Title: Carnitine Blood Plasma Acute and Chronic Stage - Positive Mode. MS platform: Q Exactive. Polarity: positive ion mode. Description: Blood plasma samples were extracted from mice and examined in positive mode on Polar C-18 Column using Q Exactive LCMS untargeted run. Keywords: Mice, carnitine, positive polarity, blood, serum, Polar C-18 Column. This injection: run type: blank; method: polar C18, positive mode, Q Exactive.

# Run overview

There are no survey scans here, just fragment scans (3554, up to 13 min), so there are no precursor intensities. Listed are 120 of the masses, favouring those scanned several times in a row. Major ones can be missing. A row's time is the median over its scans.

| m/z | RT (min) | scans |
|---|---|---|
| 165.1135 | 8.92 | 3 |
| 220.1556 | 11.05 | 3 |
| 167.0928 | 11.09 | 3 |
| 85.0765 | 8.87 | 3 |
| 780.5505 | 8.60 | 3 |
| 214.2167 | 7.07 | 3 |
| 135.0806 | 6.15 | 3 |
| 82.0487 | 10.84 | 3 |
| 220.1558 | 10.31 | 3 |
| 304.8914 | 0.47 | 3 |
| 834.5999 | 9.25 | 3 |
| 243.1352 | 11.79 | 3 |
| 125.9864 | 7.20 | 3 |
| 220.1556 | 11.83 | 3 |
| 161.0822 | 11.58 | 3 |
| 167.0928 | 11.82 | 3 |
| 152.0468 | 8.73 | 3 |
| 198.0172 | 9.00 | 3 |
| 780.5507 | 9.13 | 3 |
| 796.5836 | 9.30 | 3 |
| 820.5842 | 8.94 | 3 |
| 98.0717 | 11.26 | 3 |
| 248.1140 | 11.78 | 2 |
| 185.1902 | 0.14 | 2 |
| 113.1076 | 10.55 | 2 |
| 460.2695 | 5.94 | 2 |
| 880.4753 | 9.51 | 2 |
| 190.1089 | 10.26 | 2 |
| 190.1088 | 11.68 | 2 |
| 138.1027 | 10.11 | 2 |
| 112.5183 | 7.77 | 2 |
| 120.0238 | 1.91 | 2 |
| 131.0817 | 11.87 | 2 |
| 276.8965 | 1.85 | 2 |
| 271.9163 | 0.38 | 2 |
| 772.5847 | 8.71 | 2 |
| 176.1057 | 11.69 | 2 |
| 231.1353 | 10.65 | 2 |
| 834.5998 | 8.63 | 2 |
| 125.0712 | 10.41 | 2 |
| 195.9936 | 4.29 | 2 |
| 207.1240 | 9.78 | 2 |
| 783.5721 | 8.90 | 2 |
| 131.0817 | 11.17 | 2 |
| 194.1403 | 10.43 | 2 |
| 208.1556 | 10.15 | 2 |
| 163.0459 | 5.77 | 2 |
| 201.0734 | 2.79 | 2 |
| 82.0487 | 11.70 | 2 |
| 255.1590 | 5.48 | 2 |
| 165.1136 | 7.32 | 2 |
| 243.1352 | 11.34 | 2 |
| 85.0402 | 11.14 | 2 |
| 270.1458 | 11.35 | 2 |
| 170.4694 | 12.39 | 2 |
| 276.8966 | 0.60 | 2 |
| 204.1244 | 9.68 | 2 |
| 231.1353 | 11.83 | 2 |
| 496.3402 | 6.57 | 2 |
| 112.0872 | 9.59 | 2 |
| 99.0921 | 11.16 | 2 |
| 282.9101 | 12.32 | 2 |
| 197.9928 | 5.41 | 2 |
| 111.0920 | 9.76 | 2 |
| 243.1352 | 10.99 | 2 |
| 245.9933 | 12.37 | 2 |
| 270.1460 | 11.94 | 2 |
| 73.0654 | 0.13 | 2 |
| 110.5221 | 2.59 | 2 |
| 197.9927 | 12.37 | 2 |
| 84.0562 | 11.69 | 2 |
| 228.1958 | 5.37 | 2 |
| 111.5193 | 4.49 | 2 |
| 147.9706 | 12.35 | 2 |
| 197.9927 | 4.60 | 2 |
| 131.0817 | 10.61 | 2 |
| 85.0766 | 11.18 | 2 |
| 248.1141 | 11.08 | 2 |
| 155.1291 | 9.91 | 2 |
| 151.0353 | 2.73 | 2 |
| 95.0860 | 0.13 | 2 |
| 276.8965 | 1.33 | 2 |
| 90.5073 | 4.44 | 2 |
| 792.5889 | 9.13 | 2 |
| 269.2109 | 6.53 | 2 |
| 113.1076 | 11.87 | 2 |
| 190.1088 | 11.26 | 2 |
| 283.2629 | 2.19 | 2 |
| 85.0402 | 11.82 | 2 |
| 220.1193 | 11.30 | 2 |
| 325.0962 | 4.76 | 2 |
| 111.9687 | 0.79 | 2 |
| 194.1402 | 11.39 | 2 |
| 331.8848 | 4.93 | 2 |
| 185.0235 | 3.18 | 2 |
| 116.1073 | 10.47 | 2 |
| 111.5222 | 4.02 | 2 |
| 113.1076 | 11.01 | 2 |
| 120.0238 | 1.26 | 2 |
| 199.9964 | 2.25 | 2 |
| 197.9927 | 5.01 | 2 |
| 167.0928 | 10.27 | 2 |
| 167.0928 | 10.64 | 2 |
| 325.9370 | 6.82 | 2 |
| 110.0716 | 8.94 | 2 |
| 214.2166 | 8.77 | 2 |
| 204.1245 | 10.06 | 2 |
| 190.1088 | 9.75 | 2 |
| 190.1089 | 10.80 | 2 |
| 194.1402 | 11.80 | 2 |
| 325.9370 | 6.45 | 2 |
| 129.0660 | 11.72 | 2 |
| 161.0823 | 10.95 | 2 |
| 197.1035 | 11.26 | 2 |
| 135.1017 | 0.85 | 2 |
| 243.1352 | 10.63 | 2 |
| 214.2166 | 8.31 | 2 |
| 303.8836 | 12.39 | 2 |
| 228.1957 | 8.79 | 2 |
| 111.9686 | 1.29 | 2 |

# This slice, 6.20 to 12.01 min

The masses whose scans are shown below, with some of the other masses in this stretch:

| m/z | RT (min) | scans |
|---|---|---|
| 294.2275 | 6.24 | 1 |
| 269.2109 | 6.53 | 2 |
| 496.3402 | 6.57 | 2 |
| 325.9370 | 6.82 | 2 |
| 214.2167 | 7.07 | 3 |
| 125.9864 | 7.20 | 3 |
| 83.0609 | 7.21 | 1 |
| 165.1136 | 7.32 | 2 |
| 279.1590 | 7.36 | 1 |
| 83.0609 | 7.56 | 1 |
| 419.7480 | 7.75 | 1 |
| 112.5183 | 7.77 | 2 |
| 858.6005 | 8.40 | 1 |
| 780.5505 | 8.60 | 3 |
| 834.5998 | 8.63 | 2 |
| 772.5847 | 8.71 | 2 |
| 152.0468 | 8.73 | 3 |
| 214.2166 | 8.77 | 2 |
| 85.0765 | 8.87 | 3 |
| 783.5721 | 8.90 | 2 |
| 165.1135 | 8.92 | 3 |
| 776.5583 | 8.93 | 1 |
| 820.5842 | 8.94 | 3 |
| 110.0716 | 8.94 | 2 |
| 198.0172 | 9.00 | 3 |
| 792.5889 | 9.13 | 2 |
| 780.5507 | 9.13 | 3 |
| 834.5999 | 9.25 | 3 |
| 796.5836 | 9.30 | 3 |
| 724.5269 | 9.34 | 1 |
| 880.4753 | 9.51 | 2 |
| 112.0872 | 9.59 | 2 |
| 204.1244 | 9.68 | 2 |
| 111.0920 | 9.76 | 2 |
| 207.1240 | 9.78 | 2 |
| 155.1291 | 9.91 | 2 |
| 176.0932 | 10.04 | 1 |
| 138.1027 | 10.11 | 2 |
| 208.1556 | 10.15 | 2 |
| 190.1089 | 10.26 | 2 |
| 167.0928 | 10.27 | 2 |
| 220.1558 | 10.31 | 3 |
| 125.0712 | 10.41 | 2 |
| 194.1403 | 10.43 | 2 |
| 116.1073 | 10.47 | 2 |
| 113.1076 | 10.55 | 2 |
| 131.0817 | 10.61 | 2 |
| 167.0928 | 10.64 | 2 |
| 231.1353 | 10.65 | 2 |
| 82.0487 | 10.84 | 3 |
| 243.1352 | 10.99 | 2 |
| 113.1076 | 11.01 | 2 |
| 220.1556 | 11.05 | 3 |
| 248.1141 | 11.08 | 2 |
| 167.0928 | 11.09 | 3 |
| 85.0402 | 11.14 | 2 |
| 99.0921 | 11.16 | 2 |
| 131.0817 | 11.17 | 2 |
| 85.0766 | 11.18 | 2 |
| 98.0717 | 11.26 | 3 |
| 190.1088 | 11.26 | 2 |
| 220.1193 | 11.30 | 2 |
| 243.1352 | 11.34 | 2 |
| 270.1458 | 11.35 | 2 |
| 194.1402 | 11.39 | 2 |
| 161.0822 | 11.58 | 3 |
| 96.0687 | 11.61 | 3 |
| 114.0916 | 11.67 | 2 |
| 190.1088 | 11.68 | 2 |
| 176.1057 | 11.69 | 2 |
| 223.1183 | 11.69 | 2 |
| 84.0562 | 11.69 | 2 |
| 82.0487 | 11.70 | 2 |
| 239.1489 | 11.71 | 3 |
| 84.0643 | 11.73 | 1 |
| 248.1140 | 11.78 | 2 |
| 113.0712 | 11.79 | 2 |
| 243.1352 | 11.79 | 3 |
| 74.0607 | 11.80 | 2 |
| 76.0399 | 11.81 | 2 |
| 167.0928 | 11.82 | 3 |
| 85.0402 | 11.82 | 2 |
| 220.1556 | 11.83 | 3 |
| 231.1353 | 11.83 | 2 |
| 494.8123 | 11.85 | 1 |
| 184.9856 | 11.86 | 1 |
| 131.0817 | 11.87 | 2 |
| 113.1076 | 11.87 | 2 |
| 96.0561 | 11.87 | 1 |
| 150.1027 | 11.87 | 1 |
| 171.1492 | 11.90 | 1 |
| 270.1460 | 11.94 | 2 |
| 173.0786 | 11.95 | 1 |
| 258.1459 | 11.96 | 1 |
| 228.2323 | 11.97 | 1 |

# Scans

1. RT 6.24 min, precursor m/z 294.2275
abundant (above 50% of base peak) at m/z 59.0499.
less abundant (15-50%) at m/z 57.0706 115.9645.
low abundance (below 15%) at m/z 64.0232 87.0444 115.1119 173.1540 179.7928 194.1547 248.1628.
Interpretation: Likely formula C14H28O5 ([M+NH4]+, ion C14H32NO5+). Estimated probability 0.93.
Peaks:
57.0706 C4H9+
59.0499 C3H7O+
87.0444 C4H7O2+
115.1119 C7H15O+ loss of C7H17NO4
173.1540 C10H21O2+ loss of C4H11NO3
194.1547 C12H20NO+

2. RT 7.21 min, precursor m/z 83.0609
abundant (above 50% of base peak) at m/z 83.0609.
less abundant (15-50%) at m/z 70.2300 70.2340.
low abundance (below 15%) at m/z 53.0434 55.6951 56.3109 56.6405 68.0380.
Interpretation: The ion is C4H7N2+. May be an in-source fragment.

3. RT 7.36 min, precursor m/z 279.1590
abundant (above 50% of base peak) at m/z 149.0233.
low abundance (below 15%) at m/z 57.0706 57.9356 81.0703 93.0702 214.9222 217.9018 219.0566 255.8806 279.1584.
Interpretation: Likely formula C16H22O4 ([M+H]+, ion C16H23O4+). Estimated probability 1.00.
Peaks:
57.0706 C4H9+
149.0233 C8H5O3+ loss of C8H18O
279.1584 C16H23O4+ (precursor)

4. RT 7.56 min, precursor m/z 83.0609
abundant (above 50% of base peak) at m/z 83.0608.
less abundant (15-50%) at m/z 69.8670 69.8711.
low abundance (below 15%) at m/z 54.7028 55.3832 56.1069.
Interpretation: The ion is C4H7N2+. May be an in-source fragment.

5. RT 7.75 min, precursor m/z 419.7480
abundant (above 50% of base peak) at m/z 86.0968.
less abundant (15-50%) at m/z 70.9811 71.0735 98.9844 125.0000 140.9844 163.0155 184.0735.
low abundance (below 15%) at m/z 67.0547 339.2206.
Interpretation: Low-mass fragments fit 86.0968 C5H12N+, 67.0547 C5H7+.

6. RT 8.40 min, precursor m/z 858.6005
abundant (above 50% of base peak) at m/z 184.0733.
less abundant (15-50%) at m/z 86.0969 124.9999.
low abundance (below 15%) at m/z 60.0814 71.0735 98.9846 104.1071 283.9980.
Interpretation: [M+H]+ of PC 42:8, C50H84NO8P (rule-based lipid annotation).
Peaks:
60.0814 C3H10N+
86.0969 C5H12N+
124.9999 C2H6O4P+
184.0733 C5H15NO4P+

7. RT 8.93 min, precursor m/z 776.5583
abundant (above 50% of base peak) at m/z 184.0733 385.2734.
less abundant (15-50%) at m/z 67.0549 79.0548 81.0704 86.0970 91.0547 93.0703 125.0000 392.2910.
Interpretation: The ion is C45H79NO7P+. Estimated probability 1.00. Likely class: Glycerophospholipids.
Peaks:
67.0549 C5H7+
79.0548 C6H7+
81.0704 C6H9+
86.0970 C5H12N+
91.0547 C7H7+
93.0703 C7H9+
125.0000 C2H6O4P+
184.0733 C5H15NO4P+
392.2910 C24H40O4+•

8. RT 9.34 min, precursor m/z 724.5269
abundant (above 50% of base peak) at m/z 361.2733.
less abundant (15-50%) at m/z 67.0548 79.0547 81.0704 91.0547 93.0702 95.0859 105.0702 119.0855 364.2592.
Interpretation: The ion is C41H75NO7P+. Estimated probability 1.00. Likely class: Glycerophospholipids.
Peaks:
67.0548 C5H7+
79.0547 C6H7+
81.0704 C6H9+
91.0547 C7H7+
93.0702 C7H9+
95.0859 C7H11+
105.0702 C8H9+
119.0855 C9H11+
361.2733 C23H37O3+

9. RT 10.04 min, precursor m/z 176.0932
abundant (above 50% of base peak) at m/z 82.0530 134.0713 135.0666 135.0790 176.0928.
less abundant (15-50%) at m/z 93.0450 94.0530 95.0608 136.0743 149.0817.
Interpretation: The ion is C8H10N5+. Estimated probability 0.99.
Peaks:
93.0450 C5H5N2+ loss of C3H5N3
94.0530 C5H6N2+•
95.0608 C5H7N2+ loss of C3H3N3
134.0713 C7H8N3+ loss of CH2N2
135.0666 C6H7N4+ loss of C2H3N
135.0790 C7H9N3+•
136.0743 C6H8N4+•
149.0817 C7H9N4+ loss of HCN
176.0928 C8H10N5+ (precursor)

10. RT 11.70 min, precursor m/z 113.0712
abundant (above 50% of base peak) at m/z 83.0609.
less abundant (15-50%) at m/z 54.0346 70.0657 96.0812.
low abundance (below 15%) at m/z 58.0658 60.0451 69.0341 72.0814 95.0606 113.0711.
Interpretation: Likely formula C5H8N2O ([M+H]+, ion C5H9N2O+). Estimated probability 0.76.
Peaks:
54.0346 C3H4N+ loss of C2H5NO
60.0451 C2H6NO+ loss of C3H3N
70.0657 C4H8N+ loss of HNCO
83.0609 C4H7N2+ loss of CH2O
95.0606 C5H7N2+ loss of H2O
113.0711 C5H9N2O+ (precursor)

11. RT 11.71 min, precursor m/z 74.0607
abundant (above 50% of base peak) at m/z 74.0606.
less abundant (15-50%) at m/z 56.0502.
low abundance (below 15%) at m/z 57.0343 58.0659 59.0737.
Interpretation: The ion is C3H8NO+. Estimated probability 0.92.
Possible structures for C3H7NO [M+H]+ (probability):
N-Methylacetamide, CNC(C)=O, p=0.17
Acetone oxime, CC(C)=NO, p=0.07
3-methylaziridin-2-ol, CC1NC1O, p=0.04
Oxazolidine, C1COCN1, p=0.03
not listed, p=0.69
Peaks:
56.0502 C3H6N+ loss of H2O
57.0343 C3H5O+ loss of NH3
74.0606 C3H8NO+ (precursor)

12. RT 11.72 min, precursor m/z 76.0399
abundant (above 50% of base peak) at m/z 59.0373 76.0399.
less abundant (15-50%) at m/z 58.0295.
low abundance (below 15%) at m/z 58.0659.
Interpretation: Ion formula probably C2H6NO2+. Estimated probability 0.67.
Possible structures for C2H5NO2 [M+H]+ (probability):
N,N-dihydroxyethenamine, C=CN(O)O, p=0.11
Glycine, NCC(=O)O, p=0.08
Nitroethane, CC[N+](=O)[O-], p=0.06
2-hydroxyacetamide, NC(=O)CO, p=0.05
Acetohydroxamic acid, CC(=O)NO, p=0.04
not listed, p=0.66
Peaks:
58.0295 C2H4NO+ loss of H2O
76.0399 C2H6NO2+ (precursor)

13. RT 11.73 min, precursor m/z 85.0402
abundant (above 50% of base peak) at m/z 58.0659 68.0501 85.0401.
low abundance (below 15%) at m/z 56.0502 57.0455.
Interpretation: Ion formula probably C3H5N2O+. This scan alone may not settle the call.

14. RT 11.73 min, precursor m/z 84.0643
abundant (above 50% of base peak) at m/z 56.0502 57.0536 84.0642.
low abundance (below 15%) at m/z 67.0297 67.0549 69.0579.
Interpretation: Precursor loses HCN to 57.0536.

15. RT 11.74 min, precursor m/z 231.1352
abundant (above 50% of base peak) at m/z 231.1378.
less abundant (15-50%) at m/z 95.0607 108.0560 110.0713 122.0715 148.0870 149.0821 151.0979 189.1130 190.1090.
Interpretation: Candidate ion formulas, none certain: C11H15N6+, score 0.77. If C11H15N6+: fragment formulas: 190.1090 C9H12N5+, 189.1130 C10H13N4+, 151.0979 C7H11N4+, 149.0821 C7H9N4+, 148.0870 C8H10N3+, 122.0715 C6H8N3+, 110.0713 C5H8N3+, 108.0560 C5H6N3+, 95.0607 C5H7N2+.

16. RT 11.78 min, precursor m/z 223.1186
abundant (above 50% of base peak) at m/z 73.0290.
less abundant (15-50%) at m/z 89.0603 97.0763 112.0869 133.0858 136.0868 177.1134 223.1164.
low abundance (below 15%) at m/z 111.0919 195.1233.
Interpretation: [M+H]+ of C9H18O6, probably 2-[2-[2-(2-hydroxyethoxy)ethoxy]ethoxy]ethyl formate, O=COCCOCCOCCOCCO. Estimated probability 0.75.
Possible structures for C9H18O6 [M+H]+ (probability):
2-[2-[2-(2-hydroxyethoxy)ethoxy]ethoxy]ethyl formate, O=COCCOCCOCCOCCO, p=0.75
not listed, p=0.25
Peaks:
73.0290 C3H5O2+ loss of C6H14O4
89.0603 C4H9O2+ loss of C5H10O4
133.0858 C6H13O3+ loss of C3H6O3
177.1134 C8H17O4+ loss of CH2O2
195.1233 C8H19O5+ loss of CO
223.1164 C9H19O6+ (precursor)

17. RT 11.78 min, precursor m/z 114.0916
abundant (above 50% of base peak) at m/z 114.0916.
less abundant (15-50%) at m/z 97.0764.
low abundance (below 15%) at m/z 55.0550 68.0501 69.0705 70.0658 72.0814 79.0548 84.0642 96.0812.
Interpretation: The ion is C6H12NO+. Estimated probability 1.00.
Peaks:
55.0550 C4H7+ loss of C2H5NO
68.0501 C4H6N+ loss of C2H6O
69.0705 C5H9+ loss of CH3NO
70.0658 C4H8N+ loss of C2H4O
72.0814 C4H10N+ loss of C2H2O
79.0548 C6H7+ loss of H2O + NH3
96.0812 C6H10N+ loss of H2O
114.0916 C6H12NO+ (precursor)

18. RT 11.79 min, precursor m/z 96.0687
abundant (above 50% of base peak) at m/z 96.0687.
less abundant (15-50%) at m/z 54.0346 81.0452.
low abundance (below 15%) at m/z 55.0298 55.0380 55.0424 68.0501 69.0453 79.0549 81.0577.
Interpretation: Low-mass fragments fit 81.0452 C4H5N2+, 69.0453 C3H5N2+, 68.0501 C4H6N+, 55.0298 C2H3N2+, 54.0346 C3H4N+.

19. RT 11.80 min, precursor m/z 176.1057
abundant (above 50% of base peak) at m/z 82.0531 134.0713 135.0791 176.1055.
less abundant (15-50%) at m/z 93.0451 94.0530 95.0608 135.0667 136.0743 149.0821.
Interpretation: Low-mass fragments fit 134.0713 C7H8N3+.

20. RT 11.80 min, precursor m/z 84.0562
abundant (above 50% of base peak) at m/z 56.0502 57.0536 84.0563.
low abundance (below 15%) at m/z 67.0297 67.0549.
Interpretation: Low-mass fragments fit 67.0549 C5H7+, 67.0297 C3H3N2+, 56.0502 C3H6N+.

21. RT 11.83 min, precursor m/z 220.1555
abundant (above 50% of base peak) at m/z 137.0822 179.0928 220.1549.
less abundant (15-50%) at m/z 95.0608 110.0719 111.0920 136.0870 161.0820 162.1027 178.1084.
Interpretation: Ion formula probably C11H18N5+. Estimated probability 0.52.
Peaks:
95.0608 C5H7N2+ loss of C6H11N3
110.0719 C5H8N3+ loss of C6H10N2
111.0920 C6H11N2+ loss of C5H7N3
136.0870 C7H10N3+ loss of C4H8N2
137.0822 C6H9N4+ loss of C5H9N
161.0820 C8H9N4+ loss of C3H9N
162.1027 C9H12N3+ loss of C2H6N2
178.1084 C8H12N5+ loss of C3H6
220.1549 C11H18N5+ (precursor)

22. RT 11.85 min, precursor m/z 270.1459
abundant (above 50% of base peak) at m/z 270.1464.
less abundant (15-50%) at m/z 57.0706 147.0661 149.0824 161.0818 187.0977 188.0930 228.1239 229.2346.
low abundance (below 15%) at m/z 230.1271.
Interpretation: Low-mass fragments fit 57.0706 C4H9+.

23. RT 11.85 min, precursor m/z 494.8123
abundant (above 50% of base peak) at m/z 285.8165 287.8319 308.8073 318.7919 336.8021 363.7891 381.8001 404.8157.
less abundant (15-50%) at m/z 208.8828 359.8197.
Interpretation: Reads as inorganic or metal-containing ion. Estimated probability 0.80.

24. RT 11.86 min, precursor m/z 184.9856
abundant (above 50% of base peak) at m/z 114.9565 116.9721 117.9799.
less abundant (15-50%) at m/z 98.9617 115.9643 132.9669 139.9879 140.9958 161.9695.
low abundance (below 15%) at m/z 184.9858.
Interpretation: Reads as inorganic or metal-containing ion. Estimated probability 0.80.

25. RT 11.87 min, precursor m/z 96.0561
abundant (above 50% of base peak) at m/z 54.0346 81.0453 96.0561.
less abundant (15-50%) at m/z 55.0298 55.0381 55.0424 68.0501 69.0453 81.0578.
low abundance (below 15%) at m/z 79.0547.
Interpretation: Ion formula probably C4H6N3+. Estimated probability 0.70.
Possible structures for C4H5N3 [M+H]+ (probability):
2-aminopyrimidine, Nc1ncccn1, p=0.14
not listed, p=0.86
Peaks:
54.0346 C3H4N+ loss of CH2N2
55.0298 C2H3N2+ loss of C2H3N
69.0453 C3H5N2+ loss of HCN
96.0561 C4H6N3+ (precursor)

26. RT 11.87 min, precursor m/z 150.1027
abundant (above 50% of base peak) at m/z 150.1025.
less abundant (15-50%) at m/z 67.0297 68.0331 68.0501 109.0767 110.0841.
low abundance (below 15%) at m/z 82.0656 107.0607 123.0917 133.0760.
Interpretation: The ion is C8H12N3+. Estimated probability 0.97.
Peaks:
67.0297 C3H3N2+ loss of C5H9N
68.0501 C4H6N+ loss of C4H6N2
82.0656 C5H8N+ loss of C3H4N2
107.0607 C6H7N2+ loss of C2H5N
109.0767 C6H9N2+ loss of C2H3N
123.0917 C7H11N2+ loss of HCN
133.0760 C8H9N2+ loss of NH3
150.1025 C8H12N3+ (precursor)

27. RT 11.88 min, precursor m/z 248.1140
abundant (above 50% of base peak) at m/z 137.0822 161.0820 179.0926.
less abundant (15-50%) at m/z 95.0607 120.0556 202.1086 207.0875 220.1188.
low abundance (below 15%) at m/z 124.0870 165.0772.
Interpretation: Ion formula probably C11H14N5O2+. Estimated probability 0.61.
Peaks:
95.0607 C5H7N2+ loss of C6H7N3O2
120.0556 C6H6N3+ loss of C5H8N2O2
124.0870 C6H10N3+ loss of C5H4N2O2
137.0822 C6H9N4+ loss of C5H5NO2
161.0820 C8H9N4+ loss of C3H5NO2
165.0772 C7H9N4O+ loss of C4H5NO
179.0926 C8H11N4O+ loss of C3H3NO
202.1086 C10H12N5+ loss of CH2O2
207.0875 C9H11N4O2+ loss of C2H3N
220.1188 C10H14N5O+ loss of CO

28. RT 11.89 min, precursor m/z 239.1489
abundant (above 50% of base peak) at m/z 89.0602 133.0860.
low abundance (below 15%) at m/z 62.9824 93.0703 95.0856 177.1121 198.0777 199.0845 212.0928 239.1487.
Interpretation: [M+H]+ of C10H22O6, probably pentaethylene glycol, OCCOCCOCCOCCOCCO. Estimated probability 0.86. Likely class: Organooxygen compounds.
Possible structures for C10H22O6 [M+H]+ (probability):
pentaethylene glycol, OCCOCCOCCOCCOCCO, p=0.86
not listed, p=0.14
Peaks:
89.0602 C4H9O2+ loss of C6H14O4
93.0703 C7H9+
95.0856 C7H11+
133.0860 C6H13O3+ loss of C4H10O3
177.1121 C8H17O4+ loss of C2H6O2
239.1487 C10H23O6+ (precursor)

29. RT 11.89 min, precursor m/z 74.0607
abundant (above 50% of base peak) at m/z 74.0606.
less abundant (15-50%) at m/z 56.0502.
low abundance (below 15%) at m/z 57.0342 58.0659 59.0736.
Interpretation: Ion formula probably C3H8NO+. Estimated probability 0.89.
Possible structures for C3H7NO [M+H]+ (probability):
2-aminoprop-2-en-1-ol, C=C(N)CO, p=0.15
N-Methylacetamide, CNC(C)=O, p=0.11
Propanamide, CCC(N)=O, p=0.09
3-aminoprop-2-en-1-ol, NC=CCO, p=0.08
Aminoacetone, CC(=O)CN, p=0.07
not listed, p=0.50
Peaks:
56.0502 C3H6N+ loss of H2O
57.0342 C3H5O+ loss of NH3
74.0606 C3H8NO+ (precursor)

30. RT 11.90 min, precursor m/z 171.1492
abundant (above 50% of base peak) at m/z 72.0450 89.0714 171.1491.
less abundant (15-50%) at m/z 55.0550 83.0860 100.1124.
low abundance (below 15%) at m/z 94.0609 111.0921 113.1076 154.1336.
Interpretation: Likely formula C9H18N2O ([M+H]+, ion C9H19N2O+). Estimated probability 0.88.
Possible structures for C9H18N2O [M+H]+ (probability):
3-Cyclohexyl-1,1-dimethylurea, CN(C)C(=O)NC1CCCCC1, p=0.27
not listed, p=0.73
Peaks:
55.0550 C4H7+ loss of C5H12N2O
72.0450 C3H6NO+ loss of C6H13N
83.0860 C6H11+ loss of C3H8N2O
89.0714 C3H9N2O+ loss of C6H10
100.1124 C6H14N+ loss of C3H5NO
111.0921 C6H11N2+ loss of C3H8O
113.1076 C6H13N2+ loss of C3H6O
171.1491 C9H19N2O+ (precursor)

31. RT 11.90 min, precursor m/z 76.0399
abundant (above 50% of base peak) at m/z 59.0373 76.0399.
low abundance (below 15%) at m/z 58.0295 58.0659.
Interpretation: Ion formula probably C2H6NO2+. Estimated probability 0.67.
Possible structures for C2H5NO2 [M+H]+ (probability):
N,N-dihydroxyethenamine, C=CN(O)O, p=0.11
Glycine, NCC(=O)O, p=0.08
Nitroethane, CC[N+](=O)[O-], p=0.06
2-hydroxyacetamide, NC(=O)CO, p=0.05
Acetohydroxamic acid, CC(=O)NO, p=0.04
not listed, p=0.66
Peaks:
58.0295 C2H4NO+ loss of H2O
76.0399 C2H6NO2+ (precursor)

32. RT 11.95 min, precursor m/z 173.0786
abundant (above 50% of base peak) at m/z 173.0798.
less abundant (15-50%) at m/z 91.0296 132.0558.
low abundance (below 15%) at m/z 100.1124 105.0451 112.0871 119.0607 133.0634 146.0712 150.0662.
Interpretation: Ion formula probably C7H10N4Na+. This ion alone may not settle the call. Estimated probability 0.61.
Peaks:
91.0296 C5H3N2+ loss of C2H7N2Na
105.0451 C6H5N2+ loss of CH5N2Na
119.0607 C7H7N2+ loss of H3N2Na
132.0558 C7H6N3+
133.0634 C7H7N3+•
173.0798 C7H10N4Na+ (precursor)

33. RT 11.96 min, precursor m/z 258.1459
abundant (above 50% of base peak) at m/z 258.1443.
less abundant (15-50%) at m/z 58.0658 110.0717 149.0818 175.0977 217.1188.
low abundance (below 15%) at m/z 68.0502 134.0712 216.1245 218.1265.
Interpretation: Candidate ion formulas, none certain: C11H20N3O4+, score 0.53. If right, neutral C11H19N3O4, [M+H]+. If C11H20N3O4+: assigned product ions: 217.1188 C9H17N2O4+, 216.1245 C10H18NO4+, 175.0977 C8H15O4+, 149.0818 C6H13O4+, 134.0712 C7H8N3+, 110.0717 C5H8N3+, 68.0502 C4H6N+, 58.0658 C3H8N+.

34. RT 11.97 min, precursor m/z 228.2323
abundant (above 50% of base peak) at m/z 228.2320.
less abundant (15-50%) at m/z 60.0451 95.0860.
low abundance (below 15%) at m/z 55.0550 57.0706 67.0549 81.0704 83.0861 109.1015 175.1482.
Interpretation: Likely formula C14H29NO ([M+H]+, ion C14H30NO+). Estimated probability 0.86.
Possible structures for C14H29NO [M+H]+ (probability):
Tetradecanamide, CCCCCCCCCCCCCC(N)=O, p=0.15
N-dodecylacetamide, CCCCCCCCCCCCNC(C)=O, p=0.07
not listed, p=0.78
Peaks:
55.0550 C4H7+ loss of C10H23NO
57.0706 C4H9+ loss of C10H21NO
60.0451 C2H6NO+ loss of C12H24
67.0549 C5H7+
81.0704 C6H9+
83.0861 C6H11+ loss of C8H19NO
95.0860 C7H11+
109.1015 C8H13+
228.2320 C14H30NO+ (precursor)

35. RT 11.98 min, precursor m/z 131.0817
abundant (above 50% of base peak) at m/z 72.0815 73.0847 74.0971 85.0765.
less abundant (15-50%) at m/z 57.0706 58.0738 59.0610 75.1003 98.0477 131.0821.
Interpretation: Likely formula C5H10N2O2 ([M+H]+, ion C5H11N2O2+). Estimated probability 0.84.
Peaks:
57.0706 C4H9+ loss of CH2N2O2
59.0610 C2H7N2+ loss of C3H4O2
72.0815 C4H10N+ loss of CHNO2
85.0765 C4H9N2+ loss of CH2O2
131.0821 C5H11N2O2+ (precursor)

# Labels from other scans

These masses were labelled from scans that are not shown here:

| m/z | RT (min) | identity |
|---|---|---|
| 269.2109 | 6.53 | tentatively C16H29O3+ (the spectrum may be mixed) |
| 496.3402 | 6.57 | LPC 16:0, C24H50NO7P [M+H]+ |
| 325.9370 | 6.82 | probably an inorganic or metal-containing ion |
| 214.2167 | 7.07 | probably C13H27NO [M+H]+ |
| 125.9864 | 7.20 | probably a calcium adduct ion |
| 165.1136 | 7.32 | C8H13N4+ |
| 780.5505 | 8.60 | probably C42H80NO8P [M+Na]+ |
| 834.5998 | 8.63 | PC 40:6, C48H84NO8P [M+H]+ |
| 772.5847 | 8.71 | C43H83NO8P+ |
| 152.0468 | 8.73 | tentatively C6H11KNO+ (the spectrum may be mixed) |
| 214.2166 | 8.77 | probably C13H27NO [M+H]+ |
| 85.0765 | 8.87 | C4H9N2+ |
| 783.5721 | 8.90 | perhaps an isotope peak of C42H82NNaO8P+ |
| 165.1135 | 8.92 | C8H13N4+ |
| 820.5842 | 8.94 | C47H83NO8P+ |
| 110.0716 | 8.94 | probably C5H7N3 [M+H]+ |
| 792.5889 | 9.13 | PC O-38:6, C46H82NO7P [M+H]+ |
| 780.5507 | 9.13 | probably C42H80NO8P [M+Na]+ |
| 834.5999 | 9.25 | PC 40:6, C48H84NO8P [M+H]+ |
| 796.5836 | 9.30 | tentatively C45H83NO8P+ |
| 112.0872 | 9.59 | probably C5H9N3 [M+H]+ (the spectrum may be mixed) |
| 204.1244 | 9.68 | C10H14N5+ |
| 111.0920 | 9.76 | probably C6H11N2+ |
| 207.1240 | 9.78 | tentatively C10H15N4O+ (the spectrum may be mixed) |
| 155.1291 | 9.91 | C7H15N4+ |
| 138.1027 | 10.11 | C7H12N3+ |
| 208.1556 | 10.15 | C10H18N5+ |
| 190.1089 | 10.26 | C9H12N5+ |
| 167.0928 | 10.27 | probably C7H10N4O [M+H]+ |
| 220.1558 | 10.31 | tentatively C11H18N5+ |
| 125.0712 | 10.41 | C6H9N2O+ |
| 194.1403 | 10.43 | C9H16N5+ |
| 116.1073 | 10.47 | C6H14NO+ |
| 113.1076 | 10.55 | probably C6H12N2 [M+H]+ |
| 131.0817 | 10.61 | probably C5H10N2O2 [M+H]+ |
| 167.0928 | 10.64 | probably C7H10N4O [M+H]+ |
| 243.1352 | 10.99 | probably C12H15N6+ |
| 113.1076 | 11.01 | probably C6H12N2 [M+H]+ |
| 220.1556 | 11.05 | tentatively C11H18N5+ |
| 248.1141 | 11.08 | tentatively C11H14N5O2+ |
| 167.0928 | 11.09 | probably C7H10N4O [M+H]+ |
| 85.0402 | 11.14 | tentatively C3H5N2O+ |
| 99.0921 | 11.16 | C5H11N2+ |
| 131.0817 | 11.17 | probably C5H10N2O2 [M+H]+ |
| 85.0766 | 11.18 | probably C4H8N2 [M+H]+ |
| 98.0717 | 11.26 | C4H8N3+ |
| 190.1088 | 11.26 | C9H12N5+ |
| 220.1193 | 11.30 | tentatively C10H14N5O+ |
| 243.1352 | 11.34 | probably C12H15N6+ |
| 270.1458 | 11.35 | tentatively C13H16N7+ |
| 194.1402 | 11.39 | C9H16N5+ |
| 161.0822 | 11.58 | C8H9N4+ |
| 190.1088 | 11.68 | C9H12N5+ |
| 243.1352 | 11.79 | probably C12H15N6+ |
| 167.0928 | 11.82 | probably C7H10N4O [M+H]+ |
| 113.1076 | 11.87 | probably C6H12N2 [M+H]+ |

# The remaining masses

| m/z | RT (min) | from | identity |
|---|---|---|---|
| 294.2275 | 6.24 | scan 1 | probably C14H28O5 [M+NH4]+ |
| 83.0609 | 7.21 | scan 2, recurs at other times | probably C4H7N2+ (perhaps background, or a peak's tail) |
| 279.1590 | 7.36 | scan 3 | probably C16H22O4 [M+H]+ |
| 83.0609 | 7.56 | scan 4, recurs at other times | probably C4H7N2+ (perhaps background, or a peak's tail) |
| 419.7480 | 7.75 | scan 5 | unknown |
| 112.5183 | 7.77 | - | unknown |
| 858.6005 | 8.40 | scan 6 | PC 42:8, C50H84NO8P [M+H]+ |
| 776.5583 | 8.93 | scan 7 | C45H79NO7P+ |
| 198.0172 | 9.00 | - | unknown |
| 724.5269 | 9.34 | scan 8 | C41H75NO7P+ |
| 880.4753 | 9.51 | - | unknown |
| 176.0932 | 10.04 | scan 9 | C8H10N5+ |
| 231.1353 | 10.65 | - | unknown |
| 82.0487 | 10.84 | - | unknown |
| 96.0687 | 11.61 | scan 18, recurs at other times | unknown (perhaps background, or a peak's tail) |
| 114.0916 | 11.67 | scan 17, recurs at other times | C6H12NO+ (perhaps background, or a peak's tail) |
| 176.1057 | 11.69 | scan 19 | unknown |
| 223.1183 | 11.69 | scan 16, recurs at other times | likely 2-[2-[2-(2-hydroxyethoxy)ethoxy]ethoxy]ethyl formate, C9H18O6 [M+H]+, usually a lab contaminant (perhaps background, or a peak's tail) |
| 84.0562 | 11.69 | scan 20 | unknown |
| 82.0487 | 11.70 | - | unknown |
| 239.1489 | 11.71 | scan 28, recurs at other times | likely pentaethylene glycol, C10H22O6 [M+H]+, usually a lab contaminant (perhaps background, or a peak's tail) |
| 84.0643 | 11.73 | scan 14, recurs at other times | unknown (perhaps background, or a peak's tail) |
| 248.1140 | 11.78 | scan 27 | tentatively C11H14N5O2+ |
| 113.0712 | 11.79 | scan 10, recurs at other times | probably C5H8N2O [M+H]+ (perhaps background, or a peak's tail) |
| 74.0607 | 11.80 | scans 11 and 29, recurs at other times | C3H8NO+ (perhaps background, or a peak's tail) |
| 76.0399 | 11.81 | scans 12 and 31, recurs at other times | tentatively C2H6NO2+ (perhaps background, or a peak's tail) |
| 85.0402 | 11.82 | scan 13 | tentatively C3H5N2O+ |
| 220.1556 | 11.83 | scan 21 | tentatively C11H18N5+ |
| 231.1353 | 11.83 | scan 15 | unknown |
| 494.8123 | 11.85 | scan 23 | probably an inorganic or metal-containing ion |
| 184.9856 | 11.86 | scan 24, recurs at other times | probably an inorganic or metal-containing ion (perhaps background, or a peak's tail) |
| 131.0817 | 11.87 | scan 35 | probably C5H10N2O2 [M+H]+ |
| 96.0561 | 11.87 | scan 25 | tentatively C4H6N3+ |
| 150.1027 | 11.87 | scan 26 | C8H12N3+ |
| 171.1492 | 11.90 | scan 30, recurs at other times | probably C9H18N2O [M+H]+ (perhaps background, or a peak's tail) |
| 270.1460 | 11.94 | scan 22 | unknown |
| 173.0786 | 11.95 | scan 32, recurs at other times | tentatively C7H10N4Na+ (perhaps background, or a peak's tail) |
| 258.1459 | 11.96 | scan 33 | unknown |
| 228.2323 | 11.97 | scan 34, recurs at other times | probably C14H29NO [M+H]+ (perhaps background, or a peak's tail) |